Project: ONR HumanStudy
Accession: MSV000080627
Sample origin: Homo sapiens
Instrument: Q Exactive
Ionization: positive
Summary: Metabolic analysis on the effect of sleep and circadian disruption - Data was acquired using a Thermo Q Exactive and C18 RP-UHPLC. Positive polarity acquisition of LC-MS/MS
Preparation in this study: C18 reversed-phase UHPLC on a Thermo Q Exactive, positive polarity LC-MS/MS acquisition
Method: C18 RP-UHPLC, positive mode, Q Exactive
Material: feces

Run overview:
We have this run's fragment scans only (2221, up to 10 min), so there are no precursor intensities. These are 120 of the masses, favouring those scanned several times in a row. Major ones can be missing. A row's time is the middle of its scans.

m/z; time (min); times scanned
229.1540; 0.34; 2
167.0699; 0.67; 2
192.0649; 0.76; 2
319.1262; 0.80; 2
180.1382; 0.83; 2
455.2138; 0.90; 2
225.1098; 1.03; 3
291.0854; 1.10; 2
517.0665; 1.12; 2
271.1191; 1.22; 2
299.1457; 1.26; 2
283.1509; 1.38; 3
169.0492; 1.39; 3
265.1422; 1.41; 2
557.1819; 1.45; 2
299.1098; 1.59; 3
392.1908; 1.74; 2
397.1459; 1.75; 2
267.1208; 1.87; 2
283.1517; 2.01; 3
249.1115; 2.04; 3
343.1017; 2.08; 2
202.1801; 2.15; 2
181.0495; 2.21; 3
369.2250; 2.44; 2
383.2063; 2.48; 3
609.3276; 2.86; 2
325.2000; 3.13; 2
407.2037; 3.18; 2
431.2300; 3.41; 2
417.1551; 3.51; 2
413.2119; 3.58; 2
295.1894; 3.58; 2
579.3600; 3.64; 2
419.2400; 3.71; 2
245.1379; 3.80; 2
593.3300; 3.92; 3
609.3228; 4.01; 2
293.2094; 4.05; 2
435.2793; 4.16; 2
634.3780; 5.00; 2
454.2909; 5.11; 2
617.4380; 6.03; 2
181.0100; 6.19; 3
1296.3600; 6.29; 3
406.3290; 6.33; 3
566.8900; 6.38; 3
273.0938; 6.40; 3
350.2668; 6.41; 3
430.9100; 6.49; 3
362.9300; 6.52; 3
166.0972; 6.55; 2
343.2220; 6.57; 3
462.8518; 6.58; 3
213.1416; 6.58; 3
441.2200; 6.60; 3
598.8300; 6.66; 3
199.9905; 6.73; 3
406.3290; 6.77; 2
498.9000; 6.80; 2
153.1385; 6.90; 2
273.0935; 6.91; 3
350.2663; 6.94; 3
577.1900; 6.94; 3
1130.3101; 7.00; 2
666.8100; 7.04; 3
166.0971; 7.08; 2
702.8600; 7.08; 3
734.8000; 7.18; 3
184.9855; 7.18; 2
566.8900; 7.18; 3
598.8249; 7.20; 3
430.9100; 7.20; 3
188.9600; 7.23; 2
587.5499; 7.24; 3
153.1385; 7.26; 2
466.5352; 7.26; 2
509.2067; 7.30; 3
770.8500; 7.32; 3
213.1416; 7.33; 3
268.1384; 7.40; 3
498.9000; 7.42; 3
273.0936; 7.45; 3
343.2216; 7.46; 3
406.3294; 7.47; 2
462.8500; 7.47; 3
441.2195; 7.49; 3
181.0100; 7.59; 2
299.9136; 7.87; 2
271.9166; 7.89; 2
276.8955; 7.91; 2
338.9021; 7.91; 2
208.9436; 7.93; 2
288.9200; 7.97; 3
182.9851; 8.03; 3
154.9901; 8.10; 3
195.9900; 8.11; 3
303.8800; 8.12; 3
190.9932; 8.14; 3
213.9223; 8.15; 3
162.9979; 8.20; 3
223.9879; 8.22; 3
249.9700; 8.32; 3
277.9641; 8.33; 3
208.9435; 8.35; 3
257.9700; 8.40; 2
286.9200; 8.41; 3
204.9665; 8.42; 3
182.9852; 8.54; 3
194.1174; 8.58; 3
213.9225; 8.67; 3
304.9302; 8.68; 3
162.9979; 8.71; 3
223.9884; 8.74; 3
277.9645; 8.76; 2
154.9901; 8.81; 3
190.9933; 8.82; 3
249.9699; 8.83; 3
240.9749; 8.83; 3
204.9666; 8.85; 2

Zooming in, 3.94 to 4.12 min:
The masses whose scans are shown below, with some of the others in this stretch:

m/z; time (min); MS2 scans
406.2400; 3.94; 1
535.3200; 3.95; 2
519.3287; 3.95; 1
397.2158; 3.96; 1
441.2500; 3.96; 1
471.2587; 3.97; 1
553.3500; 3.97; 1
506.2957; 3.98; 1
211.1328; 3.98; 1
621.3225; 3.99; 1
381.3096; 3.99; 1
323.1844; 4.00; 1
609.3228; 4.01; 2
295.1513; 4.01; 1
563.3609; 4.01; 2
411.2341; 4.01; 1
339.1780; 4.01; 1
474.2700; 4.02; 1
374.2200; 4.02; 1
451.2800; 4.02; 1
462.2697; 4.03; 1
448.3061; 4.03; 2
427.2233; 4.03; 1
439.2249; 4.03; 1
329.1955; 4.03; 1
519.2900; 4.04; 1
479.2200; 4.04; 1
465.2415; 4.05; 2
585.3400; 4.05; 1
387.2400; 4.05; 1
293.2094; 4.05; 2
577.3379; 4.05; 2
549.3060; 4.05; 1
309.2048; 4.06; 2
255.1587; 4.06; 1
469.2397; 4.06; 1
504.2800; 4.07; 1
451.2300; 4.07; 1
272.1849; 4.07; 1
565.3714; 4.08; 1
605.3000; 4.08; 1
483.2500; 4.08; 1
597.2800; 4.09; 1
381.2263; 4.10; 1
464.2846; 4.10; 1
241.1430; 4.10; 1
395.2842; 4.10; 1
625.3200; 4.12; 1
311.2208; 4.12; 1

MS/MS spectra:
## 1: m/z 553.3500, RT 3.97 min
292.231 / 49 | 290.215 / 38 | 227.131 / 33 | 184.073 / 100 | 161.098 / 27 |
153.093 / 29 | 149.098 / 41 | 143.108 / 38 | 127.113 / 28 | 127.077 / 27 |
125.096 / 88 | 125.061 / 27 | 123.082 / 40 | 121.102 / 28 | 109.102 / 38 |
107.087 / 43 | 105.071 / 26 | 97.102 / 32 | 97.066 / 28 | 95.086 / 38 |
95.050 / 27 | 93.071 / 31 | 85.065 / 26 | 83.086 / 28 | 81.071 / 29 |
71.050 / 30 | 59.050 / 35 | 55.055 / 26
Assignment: By mass alone: 121.102 C9H13+, 109.102 C8H13+, 107.087 C8H11+, 105.071 C8H9+, 97.102 C7H13+, 97.066 C6H9O+, 95.086 C7H11+, 95.050 C6H7O+, 93.071 C7H9+, 85.065 C5H9O+, 83.086 C6H11+, 81.071 C6H9+, 71.050 C4H7O+, 59.050 C3H7O+, 55.055 C4H7+. No confident formula. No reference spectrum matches.

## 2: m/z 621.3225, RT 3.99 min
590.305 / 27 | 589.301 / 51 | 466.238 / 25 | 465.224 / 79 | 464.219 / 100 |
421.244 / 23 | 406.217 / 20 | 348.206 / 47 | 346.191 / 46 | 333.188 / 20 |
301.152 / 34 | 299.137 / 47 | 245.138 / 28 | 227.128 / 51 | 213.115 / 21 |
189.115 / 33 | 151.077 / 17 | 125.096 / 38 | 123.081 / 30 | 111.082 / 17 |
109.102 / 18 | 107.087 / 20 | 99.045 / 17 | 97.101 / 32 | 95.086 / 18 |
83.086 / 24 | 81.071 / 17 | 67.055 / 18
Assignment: By mass alone: 111.082 C7H11O+, 109.102 C8H13+, 107.087 C8H11+, 99.045 C5H7O2+, 97.101 C7H13+, 95.086 C7H11+, 83.086 C6H11+, 81.071 C6H9+, 67.055 C5H7+. No confident formula. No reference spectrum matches.

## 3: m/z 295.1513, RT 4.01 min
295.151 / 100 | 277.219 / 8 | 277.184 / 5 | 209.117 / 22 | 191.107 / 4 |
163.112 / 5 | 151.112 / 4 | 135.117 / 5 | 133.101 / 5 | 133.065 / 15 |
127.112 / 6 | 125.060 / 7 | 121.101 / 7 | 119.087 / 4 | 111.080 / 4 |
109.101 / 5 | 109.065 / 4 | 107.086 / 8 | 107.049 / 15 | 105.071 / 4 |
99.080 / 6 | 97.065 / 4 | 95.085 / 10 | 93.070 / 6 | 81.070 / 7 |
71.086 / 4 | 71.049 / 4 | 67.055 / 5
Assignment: Ion formula probably C14H24NaO5+. This scan alone may not settle the call. Confidence 0.75.
Assigned peaks: 295.151 = C14H24NaO5+ (precursor); 209.117 = C12H17O3+; 191.107 = C12H15O2+; 163.112 = C11H15O+; 151.112 = C10H15O+; 135.117 = C10H15+; 133.101 = C10H13+; 133.065 = C9H9O+; 127.112 = C8H15O+; 125.060 = C7H9O2+; 121.101 = C9H13+; 111.080 = C7H11O+; 109.101 = C8H13+; 109.065 = C7H9O+; 107.086 = C8H11+; 107.049 = C7H7O+; 105.071 = C8H9+; 99.080 = C6H11O+; 97.065 = C6H9O+; 95.085 = C7H11+; 93.070 = C7H9+; 81.070 = C6H9+; 71.086 = C5H11+; 71.049 = C4H7O+; 67.055 = C5H7+

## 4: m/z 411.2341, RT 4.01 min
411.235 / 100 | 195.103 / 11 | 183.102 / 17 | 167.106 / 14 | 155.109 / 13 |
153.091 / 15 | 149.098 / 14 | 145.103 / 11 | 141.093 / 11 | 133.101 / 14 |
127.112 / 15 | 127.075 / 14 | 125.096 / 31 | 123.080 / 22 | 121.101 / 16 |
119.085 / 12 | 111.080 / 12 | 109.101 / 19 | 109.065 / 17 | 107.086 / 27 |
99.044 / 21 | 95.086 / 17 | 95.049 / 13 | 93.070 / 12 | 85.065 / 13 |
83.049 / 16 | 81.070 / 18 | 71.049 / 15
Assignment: Ion formula probably C22H35O7+. This scan alone may not settle the call. Confidence 0.90.
Assigned peaks: 411.235 = C22H35O7+ (precursor); 195.103 = C11H15O3+; 183.102 = C10H15O3+; 167.106 = C10H15O2+; 153.091 = C9H13O2+; 133.101 = C10H13+; 127.112 = C8H15O+; 127.075 = C7H11O2+; 121.101 = C9H13+; 119.085 = C9H11+; 111.080 = C7H11O+; 109.101 = C8H13+; 109.065 = C7H9O+; 107.086 = C8H11+; 99.044 = C5H7O2+; 95.086 = C7H11+; 95.049 = C6H7O+; 93.070 = C7H9+; 85.065 = C5H9O+; 83.049 = C5H7O+; 81.070 = C6H9+; 71.049 = C4H7O+

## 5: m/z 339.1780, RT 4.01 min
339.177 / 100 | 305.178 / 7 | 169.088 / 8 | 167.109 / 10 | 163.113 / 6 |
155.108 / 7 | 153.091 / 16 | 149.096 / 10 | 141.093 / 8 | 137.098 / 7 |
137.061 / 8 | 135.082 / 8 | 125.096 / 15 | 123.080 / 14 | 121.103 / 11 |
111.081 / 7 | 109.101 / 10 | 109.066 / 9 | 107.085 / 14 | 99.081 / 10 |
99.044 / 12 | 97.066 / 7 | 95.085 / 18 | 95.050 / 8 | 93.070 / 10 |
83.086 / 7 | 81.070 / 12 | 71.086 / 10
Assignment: Ion formula probably C16H28NaO6+. This ion alone may not settle the call. Confidence 0.75.
Assigned peaks: 339.177 = C16H28NaO6+ (precursor); 153.091 = C9H13O2+; 149.096 = C10H13O+; 111.081 = C7H11O+; 109.101 = C8H13+; 109.066 = C7H9O+; 107.085 = C8H11+; 99.081 = C6H11O+; 99.044 = C5H7O2+; 97.066 = C6H9O+; 95.085 = C7H11+; 95.050 = C6H7O+; 93.070 = C7H9+; 83.086 = C6H11+; 81.070 = C6H9+; 71.086 = C5H11+

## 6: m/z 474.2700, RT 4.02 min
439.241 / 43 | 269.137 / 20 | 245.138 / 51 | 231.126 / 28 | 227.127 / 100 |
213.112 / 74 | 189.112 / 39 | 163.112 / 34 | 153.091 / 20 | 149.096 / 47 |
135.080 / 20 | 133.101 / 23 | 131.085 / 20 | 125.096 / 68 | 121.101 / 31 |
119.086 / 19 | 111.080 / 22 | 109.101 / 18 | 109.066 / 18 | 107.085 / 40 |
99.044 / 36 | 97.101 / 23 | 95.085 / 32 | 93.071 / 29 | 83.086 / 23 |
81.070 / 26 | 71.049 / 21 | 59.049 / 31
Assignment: Ion formula probably C23H40NO9+. This ion alone may not settle the call. Confidence 0.68.
Assigned peaks: 269.137 = C14H21O5+; 245.138 = C12H21O5+; 231.126 = C14H17NO2+•; 227.127 = C12H19O4+; 213.112 = C11H17O4+; 189.112 = C9H17O4+; 163.112 = C11H15O+; 153.091 = C9H13O2+; 149.096 = C10H13O+; 135.080 = C9H11O+; 133.101 = C10H13+; 131.085 = C10H11+; 121.101 = C9H13+; 119.086 = C9H11+; 111.080 = C7H11O+; 109.101 = C8H13+; 109.066 = C7H9O+; 107.085 = C8H11+; 99.044 = C5H7O2+; 97.101 = C7H13+; 95.085 = C7H11+; 93.071 = C7H9+; 83.086 = C6H11+; 81.070 = C6H9+; 71.049 = C4H7O+; 59.049 = C3H7O+

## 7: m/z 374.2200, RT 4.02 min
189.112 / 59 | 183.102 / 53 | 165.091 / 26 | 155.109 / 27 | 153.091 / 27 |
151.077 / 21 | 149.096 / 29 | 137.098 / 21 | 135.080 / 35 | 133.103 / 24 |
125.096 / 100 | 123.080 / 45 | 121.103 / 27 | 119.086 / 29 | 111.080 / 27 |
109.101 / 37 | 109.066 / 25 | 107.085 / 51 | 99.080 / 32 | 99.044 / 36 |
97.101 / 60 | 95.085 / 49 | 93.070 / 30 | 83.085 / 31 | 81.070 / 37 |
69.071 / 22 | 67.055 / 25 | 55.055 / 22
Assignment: Likely formula C18H28O7 ([M+NH4]+, ion C18H32NO7+). Confidence 0.88.
Assigned peaks: 189.112 = C9H17O4+; 183.102 = C10H15O3+; 165.091 = C10H13O2+; 153.091 = C9H13O2+; 149.096 = C10H13O+; 135.080 = C9H11O+; 119.086 = C9H11+; 111.080 = C7H11O+; 109.101 = C8H13+; 109.066 = C7H9O+; 107.085 = C8H11+; 99.080 = C6H11O+; 99.044 = C5H7O2+; 97.101 = C7H13+; 95.085 = C7H11+; 93.070 = C7H9+; 83.085 = C6H11+; 81.070 = C6H9+; 69.071 = C5H9+; 67.055 = C5H7+; 55.055 = C4H7+

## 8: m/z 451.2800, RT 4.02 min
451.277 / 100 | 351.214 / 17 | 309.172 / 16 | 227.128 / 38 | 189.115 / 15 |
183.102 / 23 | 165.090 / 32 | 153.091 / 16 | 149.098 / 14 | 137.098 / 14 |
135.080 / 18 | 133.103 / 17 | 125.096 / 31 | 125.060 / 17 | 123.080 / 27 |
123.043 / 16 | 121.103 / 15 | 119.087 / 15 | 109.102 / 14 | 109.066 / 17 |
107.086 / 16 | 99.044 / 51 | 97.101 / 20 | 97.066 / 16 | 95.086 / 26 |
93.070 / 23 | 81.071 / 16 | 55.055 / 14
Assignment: By mass alone: 109.102 C8H13+, 109.066 C7H9O+, 107.086 C8H11+, 97.101 C7H13+, 97.066 C6H9O+, 95.086 C7H11+, 93.070 C7H9+, 81.071 C6H9+, 55.055 C4H7+. Formula candidates: C24H39N2O6+ 0.31. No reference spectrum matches.

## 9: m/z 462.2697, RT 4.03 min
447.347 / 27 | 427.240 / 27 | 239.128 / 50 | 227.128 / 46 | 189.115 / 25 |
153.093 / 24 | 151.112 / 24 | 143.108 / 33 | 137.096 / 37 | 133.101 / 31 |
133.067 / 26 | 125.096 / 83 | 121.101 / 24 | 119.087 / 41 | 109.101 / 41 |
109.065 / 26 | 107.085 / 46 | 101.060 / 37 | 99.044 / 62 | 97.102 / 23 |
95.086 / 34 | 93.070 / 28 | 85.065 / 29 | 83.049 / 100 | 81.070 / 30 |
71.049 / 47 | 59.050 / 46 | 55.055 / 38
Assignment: Ion formula probably C22H40NO9+. Confidence 0.76.
Assigned peaks: 239.128 = C13H19O4+; 227.128 = C12H19O4+; 189.115 = C12H15NO+•; 151.112 = C10H15O+; 137.096 = C9H13O+; 133.101 = C10H13+; 121.101 = C9H13+; 109.101 = C8H13+; 109.065 = C7H9O+; 107.085 = C8H11+; 101.060 = C5H9O2+; 99.044 = C5H7O2+; 97.102 = C7H13+; 95.086 = C7H11+; 93.070 = C7H9+; 85.065 = C5H9O+; 83.049 = C5H7O+; 81.070 = C6H9+; 71.049 = C4H7O+; 59.050 = C3H7O+; 55.055 = C4H7+

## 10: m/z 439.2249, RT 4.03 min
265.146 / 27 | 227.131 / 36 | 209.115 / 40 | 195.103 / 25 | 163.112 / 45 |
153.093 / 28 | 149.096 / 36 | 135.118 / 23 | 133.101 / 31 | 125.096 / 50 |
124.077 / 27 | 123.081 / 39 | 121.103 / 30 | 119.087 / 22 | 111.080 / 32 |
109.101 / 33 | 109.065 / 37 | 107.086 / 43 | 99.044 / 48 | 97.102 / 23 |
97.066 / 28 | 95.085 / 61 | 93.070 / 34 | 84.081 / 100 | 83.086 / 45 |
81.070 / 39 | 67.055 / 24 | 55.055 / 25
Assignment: By mass alone: 133.101 C10H13+, 109.101 C8H13+, 107.086 C8H11+, 97.102 C7H13+, 97.066 C6H9O+, 95.085 C7H11+, 93.070 C7H9+, 84.081 C5H10N+, 83.086 C6H11+, 81.070 C6H9+, 67.055 C5H7+, 55.055 C4H7+. Possible markers: 84.081 (lysine or pipecolate immonium). No confident formula. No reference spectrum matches.

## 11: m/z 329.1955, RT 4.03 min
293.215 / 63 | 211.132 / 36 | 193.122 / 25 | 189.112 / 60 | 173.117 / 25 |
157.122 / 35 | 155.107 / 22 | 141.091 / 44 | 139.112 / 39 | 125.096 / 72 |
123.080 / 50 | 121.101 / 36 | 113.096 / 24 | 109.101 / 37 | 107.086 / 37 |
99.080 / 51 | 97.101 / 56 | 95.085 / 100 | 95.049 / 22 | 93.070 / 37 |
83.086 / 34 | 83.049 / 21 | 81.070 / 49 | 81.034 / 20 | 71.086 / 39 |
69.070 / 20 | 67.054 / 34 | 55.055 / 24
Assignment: Likely formula C17H28O6 ([M+H]+, ion C17H29O6+). This scan alone may not settle the call. Confidence 0.71.
Assigned peaks: 211.132 = C12H19O3+; 193.122 = C12H17O2+; 189.112 = C9H17O4+; 173.117 = C9H17O3+; 157.122 = C9H17O2+; 155.107 = C9H15O2+; 141.091 = C8H13O2+; 139.112 = C9H15O+; 121.101 = C9H13+; 113.096 = C7H13O+; 109.101 = C8H13+; 107.086 = C8H11+; 99.080 = C6H11O+; 97.101 = C7H13+; 95.085 = C7H11+; 95.049 = C6H7O+; 93.070 = C7H9+; 83.086 = C6H11+; 83.049 = C5H7O+; 81.070 = C6H9+; 81.034 = C5H5O+; 71.086 = C5H11+; 69.070 = C5H9+; 67.054 = C5H7+; 55.055 = C4H7+

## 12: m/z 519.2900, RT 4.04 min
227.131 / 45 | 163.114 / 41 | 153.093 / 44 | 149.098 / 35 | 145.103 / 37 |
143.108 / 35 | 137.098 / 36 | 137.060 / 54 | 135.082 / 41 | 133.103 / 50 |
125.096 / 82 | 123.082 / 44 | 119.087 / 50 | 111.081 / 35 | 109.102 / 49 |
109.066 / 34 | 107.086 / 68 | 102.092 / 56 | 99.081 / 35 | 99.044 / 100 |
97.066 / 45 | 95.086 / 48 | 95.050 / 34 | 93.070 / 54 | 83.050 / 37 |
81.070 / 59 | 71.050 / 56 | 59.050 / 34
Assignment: Ion formula probably C27H44NaO8+. This scan alone may not settle the call. Confidence 0.60.
Assigned peaks: 137.060 = C8H9O2+; 111.081 = C7H11O+; 107.086 = C8H11+; 99.081 = C6H11O+; 99.044 = C5H7O2+; 97.066 = C6H9O+; 95.086 = C7H11+; 95.050 = C6H7O+; 93.070 = C7H9+; 83.050 = C5H7O+; 81.070 = C6H9+; 71.050 = C4H7O+; 59.050 = C3H7O+

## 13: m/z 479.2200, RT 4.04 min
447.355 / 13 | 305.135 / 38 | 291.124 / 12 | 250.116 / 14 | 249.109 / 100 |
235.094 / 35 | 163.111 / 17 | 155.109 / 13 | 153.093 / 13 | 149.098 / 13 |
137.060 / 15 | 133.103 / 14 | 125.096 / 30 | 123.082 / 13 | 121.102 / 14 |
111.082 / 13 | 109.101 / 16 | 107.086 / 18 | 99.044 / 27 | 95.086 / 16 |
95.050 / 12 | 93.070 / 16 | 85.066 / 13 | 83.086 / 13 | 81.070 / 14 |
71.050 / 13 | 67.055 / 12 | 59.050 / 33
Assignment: By mass alone: 121.102 C9H13+, 111.082 C7H11O+, 109.101 C8H13+, 107.086 C8H11+, 95.086 C7H11+, 95.050 C6H7O+, 93.070 C7H9+, 85.066 C5H9O+, 83.086 C6H11+, 81.070 C6H9+, 71.050 C4H7O+, 67.055 C5H7+, 59.050 C3H7O+. No confident formula. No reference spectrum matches.

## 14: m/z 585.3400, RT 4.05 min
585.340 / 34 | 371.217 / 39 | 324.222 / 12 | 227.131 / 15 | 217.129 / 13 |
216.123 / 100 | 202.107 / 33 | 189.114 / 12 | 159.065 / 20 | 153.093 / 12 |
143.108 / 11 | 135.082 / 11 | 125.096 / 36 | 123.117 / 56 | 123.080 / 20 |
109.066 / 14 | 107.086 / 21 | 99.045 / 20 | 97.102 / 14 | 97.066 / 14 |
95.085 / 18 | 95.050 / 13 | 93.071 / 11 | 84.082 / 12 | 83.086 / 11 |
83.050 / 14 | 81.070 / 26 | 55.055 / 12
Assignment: By mass alone: 123.117 C9H15+, 109.066 C7H9O+, 107.086 C8H11+, 99.045 C5H7O2+, 97.102 C7H13+, 97.066 C6H9O+, 95.085 C7H11+, 95.050 C6H7O+, 93.071 C7H9+, 84.082 C5H10N+, 83.086 C6H11+, 83.050 C5H7O+, 81.070 C6H9+, 55.055 C4H7+. No confident formula. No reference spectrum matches.

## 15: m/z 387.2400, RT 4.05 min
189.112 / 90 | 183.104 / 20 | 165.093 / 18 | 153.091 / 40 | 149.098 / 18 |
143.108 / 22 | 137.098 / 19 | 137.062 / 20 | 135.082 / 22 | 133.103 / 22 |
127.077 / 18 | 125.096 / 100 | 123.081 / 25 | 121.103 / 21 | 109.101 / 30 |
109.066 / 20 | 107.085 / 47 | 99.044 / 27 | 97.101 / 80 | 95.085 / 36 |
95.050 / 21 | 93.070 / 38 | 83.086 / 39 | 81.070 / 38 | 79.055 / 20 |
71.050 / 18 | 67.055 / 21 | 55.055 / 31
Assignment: Ion formula probably C20H35O7+. Confidence 0.76.
Assigned peaks: 189.112 = C9H17O4+; 153.091 = C9H13O2+; 109.101 = C8H13+; 109.066 = C7H9O+; 107.085 = C8H11+; 99.044 = C5H7O2+; 97.101 = C7H13+; 95.085 = C7H11+; 95.050 = C6H7O+; 93.070 = C7H9+; 83.086 = C6H11+; 81.070 = C6H9+; 79.055 = C6H7+; 71.050 = C4H7O+; 67.055 = C5H7+; 55.055 = C4H7+

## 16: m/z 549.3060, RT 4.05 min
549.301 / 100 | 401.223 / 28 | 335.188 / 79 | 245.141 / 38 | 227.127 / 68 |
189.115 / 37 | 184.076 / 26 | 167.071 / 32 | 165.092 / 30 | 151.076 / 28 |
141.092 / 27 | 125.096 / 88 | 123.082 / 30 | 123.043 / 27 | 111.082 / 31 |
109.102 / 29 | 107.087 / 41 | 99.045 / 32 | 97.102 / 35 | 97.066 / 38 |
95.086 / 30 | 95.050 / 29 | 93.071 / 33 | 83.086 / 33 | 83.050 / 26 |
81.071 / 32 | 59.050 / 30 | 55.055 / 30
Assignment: By mass alone: 151.076 C9H11O2+, 107.087 C8H11+, 99.045 C5H7O2+, 97.102 C7H13+, 97.066 C6H9O+, 95.086 C7H11+, 95.050 C6H7O+, 93.071 C7H9+, 83.086 C6H11+, 83.050 C5H7O+, 81.071 C6H9+, 59.050 C3H7O+, 55.055 C4H7+. No confident formula. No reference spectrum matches.

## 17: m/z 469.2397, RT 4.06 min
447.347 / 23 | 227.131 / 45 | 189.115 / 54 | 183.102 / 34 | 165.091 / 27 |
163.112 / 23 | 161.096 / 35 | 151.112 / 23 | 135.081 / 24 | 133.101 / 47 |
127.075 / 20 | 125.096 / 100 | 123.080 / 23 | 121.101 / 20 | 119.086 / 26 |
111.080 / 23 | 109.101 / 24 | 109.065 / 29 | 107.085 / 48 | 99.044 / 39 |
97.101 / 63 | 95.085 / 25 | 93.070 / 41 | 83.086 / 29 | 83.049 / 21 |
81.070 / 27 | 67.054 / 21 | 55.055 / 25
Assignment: Ion formula probably C22H38NaO9+.
Assigned peaks: 183.102 = C10H15O3+; 165.091 = C10H13O2+; 163.112 = C11H15O+; 161.096 = C11H13O+; 151.112 = C10H15O+; 135.081 = C9H11O+; 133.101 = C10H13+; 127.075 = C7H11O2+; 121.101 = C9H13+; 119.086 = C9H11+; 111.080 = C7H11O+; 109.101 = C8H13+; 109.065 = C7H9O+; 107.085 = C8H11+; 99.044 = C5H7O2+; 97.101 = C7H13+; 95.085 = C7H11+; 93.070 = C7H9+; 83.086 = C6H11+; 83.049 = C5H7O+; 81.070 = C6H9+; 67.054 = C5H7+; 55.055 = C4H7+

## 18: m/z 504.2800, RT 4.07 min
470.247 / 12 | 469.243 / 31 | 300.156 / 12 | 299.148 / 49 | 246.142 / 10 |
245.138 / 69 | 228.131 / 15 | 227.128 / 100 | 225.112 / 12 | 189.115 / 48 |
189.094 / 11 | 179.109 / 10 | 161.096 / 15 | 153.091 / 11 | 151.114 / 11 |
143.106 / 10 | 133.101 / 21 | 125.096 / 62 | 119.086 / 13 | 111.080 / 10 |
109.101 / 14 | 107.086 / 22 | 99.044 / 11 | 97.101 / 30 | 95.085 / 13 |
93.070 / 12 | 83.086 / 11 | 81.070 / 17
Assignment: Ion formula probably C24H42NO10+. This ion alone may not settle the call. Confidence 0.56.
Assigned peaks: 469.243 = C24H37O9+ (loss of H2O + NH3); 300.156 = C15H24O6+•; 299.148 = C15H23O6+; 245.138 = C12H21O5+; 227.128 = C12H19O4+; 225.112 = C12H17O4+; 189.115 = C12H15NO+•; 161.096 = C11H13O+; 153.091 = C9H13O2+; 143.106 = C8H15O2+; 133.101 = C10H13+; 119.086 = C9H11+; 111.080 = C7H11O+; 109.101 = C8H13+; 107.086 = C8H11+; 99.044 = C5H7O2+; 97.101 = C7H13+; 95.085 = C7H11+; 93.070 = C7H9+; 83.086 = C6H11+; 81.070 = C6H9+

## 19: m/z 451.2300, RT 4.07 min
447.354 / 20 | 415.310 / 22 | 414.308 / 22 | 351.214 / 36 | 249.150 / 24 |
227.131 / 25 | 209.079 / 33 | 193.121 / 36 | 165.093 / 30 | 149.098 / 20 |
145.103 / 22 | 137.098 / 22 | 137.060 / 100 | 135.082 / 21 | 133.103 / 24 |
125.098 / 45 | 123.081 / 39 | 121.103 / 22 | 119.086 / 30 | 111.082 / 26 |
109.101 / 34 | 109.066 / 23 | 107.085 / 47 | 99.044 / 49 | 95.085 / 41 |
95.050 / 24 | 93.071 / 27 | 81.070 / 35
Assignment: By mass alone: 119.086 C9H11+, 111.082 C7H11O+, 109.101 C8H13+, 109.066 C7H9O+, 107.085 C8H11+, 95.085 C7H11+, 95.050 C6H7O+, 93.071 C7H9+, 81.070 C6H9+. No confident formula. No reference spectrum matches.

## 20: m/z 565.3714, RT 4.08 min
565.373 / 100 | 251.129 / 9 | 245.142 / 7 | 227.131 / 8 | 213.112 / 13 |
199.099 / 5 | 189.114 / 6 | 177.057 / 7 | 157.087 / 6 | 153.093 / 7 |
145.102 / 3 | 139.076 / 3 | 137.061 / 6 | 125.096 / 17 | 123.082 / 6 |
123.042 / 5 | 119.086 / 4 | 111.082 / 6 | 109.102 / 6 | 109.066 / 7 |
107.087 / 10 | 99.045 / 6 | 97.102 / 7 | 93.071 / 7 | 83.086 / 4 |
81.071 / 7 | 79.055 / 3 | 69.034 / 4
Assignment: Ion formula probably C32H53O8+. Confidence 0.57.
Assigned peaks: 565.373 = C32H53O8+ (precursor); 251.129 = C14H19O4+; 213.112 = C11H17O4+; 139.076 = C8H11O2+; 119.086 = C9H11+; 111.082 = C7H11O+; 109.102 = C8H13+; 109.066 = C7H9O+; 107.087 = C8H11+; 99.045 = C5H7O2+; 97.102 = C7H13+; 93.071 = C7H9+; 83.086 = C6H11+; 81.071 = C6H9+; 79.055 = C6H7+; 69.034 = C4H5O+

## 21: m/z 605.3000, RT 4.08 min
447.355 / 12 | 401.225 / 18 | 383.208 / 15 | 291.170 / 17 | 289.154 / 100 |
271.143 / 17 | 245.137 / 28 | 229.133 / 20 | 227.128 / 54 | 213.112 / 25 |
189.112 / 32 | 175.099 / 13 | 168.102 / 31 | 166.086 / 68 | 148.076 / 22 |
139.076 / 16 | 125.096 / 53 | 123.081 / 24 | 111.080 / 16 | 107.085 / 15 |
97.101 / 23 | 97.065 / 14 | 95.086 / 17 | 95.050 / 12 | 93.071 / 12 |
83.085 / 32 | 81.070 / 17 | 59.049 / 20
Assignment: By mass alone: 107.085 C8H11+, 97.101 C7H13+, 95.086 C7H11+, 95.050 C6H7O+, 93.071 C7H9+, 83.085 C6H11+, 81.070 C6H9+, 59.049 C3H7O+. No confident formula. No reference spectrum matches.

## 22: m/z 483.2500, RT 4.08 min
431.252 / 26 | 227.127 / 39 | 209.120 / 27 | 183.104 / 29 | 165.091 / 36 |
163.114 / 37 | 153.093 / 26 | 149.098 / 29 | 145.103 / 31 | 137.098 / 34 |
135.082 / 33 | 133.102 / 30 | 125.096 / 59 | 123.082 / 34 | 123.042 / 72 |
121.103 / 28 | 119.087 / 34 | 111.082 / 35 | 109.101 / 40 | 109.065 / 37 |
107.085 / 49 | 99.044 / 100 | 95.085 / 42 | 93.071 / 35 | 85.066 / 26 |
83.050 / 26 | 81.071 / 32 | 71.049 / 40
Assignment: By mass alone: 111.082 C7H11O+, 109.101 C8H13+, 107.085 C8H11+, 95.085 C7H11+, 93.071 C7H9+, 85.066 C5H9O+, 83.050 C5H7O+, 81.071 C6H9+. No confident formula. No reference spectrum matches.

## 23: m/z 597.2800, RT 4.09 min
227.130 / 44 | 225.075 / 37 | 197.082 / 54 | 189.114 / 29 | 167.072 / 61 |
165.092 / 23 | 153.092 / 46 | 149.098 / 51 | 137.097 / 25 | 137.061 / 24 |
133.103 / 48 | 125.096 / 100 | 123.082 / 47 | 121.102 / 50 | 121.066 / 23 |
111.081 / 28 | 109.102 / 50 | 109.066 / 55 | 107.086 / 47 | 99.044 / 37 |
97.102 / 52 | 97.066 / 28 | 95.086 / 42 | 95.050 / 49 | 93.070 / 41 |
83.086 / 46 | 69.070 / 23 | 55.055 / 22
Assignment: By mass alone: 121.102 C9H13+, 111.081 C7H11O+, 109.102 C8H13+, 109.066 C7H9O+, 107.086 C8H11+, 97.102 C7H13+, 97.066 C6H9O+, 95.086 C7H11+, 95.050 C6H7O+, 93.070 C7H9+, 83.086 C6H11+, 69.070 C5H9+, 55.055 C4H7+. No confident formula. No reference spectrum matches.

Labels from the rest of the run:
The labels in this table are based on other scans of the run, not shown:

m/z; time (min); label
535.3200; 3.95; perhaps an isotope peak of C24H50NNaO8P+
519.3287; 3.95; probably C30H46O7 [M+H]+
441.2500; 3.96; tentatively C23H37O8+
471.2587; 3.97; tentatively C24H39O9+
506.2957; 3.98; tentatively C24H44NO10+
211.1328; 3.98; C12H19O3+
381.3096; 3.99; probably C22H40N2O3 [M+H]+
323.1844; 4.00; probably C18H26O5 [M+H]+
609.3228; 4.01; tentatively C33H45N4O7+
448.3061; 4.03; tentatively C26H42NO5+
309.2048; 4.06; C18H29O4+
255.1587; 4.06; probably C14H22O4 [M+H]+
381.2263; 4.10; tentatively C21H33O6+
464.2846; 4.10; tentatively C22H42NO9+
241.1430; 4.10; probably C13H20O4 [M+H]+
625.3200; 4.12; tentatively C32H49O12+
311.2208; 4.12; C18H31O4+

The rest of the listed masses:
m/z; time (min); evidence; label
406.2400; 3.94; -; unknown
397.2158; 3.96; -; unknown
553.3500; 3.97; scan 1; unknown
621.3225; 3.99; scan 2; unknown
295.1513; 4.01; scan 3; tentatively C14H24NaO5+
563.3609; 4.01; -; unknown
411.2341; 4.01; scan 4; tentatively C22H35O7+
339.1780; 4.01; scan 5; tentatively C16H28NaO6+
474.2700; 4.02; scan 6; tentatively C23H40NO9+
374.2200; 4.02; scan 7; probably C18H28O7 [M+NH4]+
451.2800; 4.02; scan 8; unknown
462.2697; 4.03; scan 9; tentatively C22H40NO9+
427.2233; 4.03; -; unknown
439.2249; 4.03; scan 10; unknown
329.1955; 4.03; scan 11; probably C17H28O6 [M+H]+
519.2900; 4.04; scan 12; tentatively C27H44NaO8+
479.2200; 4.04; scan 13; unknown
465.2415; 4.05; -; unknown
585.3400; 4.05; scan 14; unknown
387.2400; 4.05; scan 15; tentatively C20H35O7+
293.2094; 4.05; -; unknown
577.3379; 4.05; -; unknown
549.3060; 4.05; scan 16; unknown
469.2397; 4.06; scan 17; tentatively C22H38NaO9+
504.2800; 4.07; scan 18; tentatively C24H42NO10+
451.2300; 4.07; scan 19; unknown
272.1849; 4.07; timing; probably [M+NH4]+ of the molecule that gives 255.1587 (C14H22O4)
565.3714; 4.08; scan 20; tentatively C32H53O8+
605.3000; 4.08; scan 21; unknown
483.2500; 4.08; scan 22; unknown
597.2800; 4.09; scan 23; unknown
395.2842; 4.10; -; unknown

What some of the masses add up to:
- At 4.06 min, 2 masses probably come from one molecule, C14H22O4: 255.1587 [M+H]+ and 272.1849 [M+NH4]+.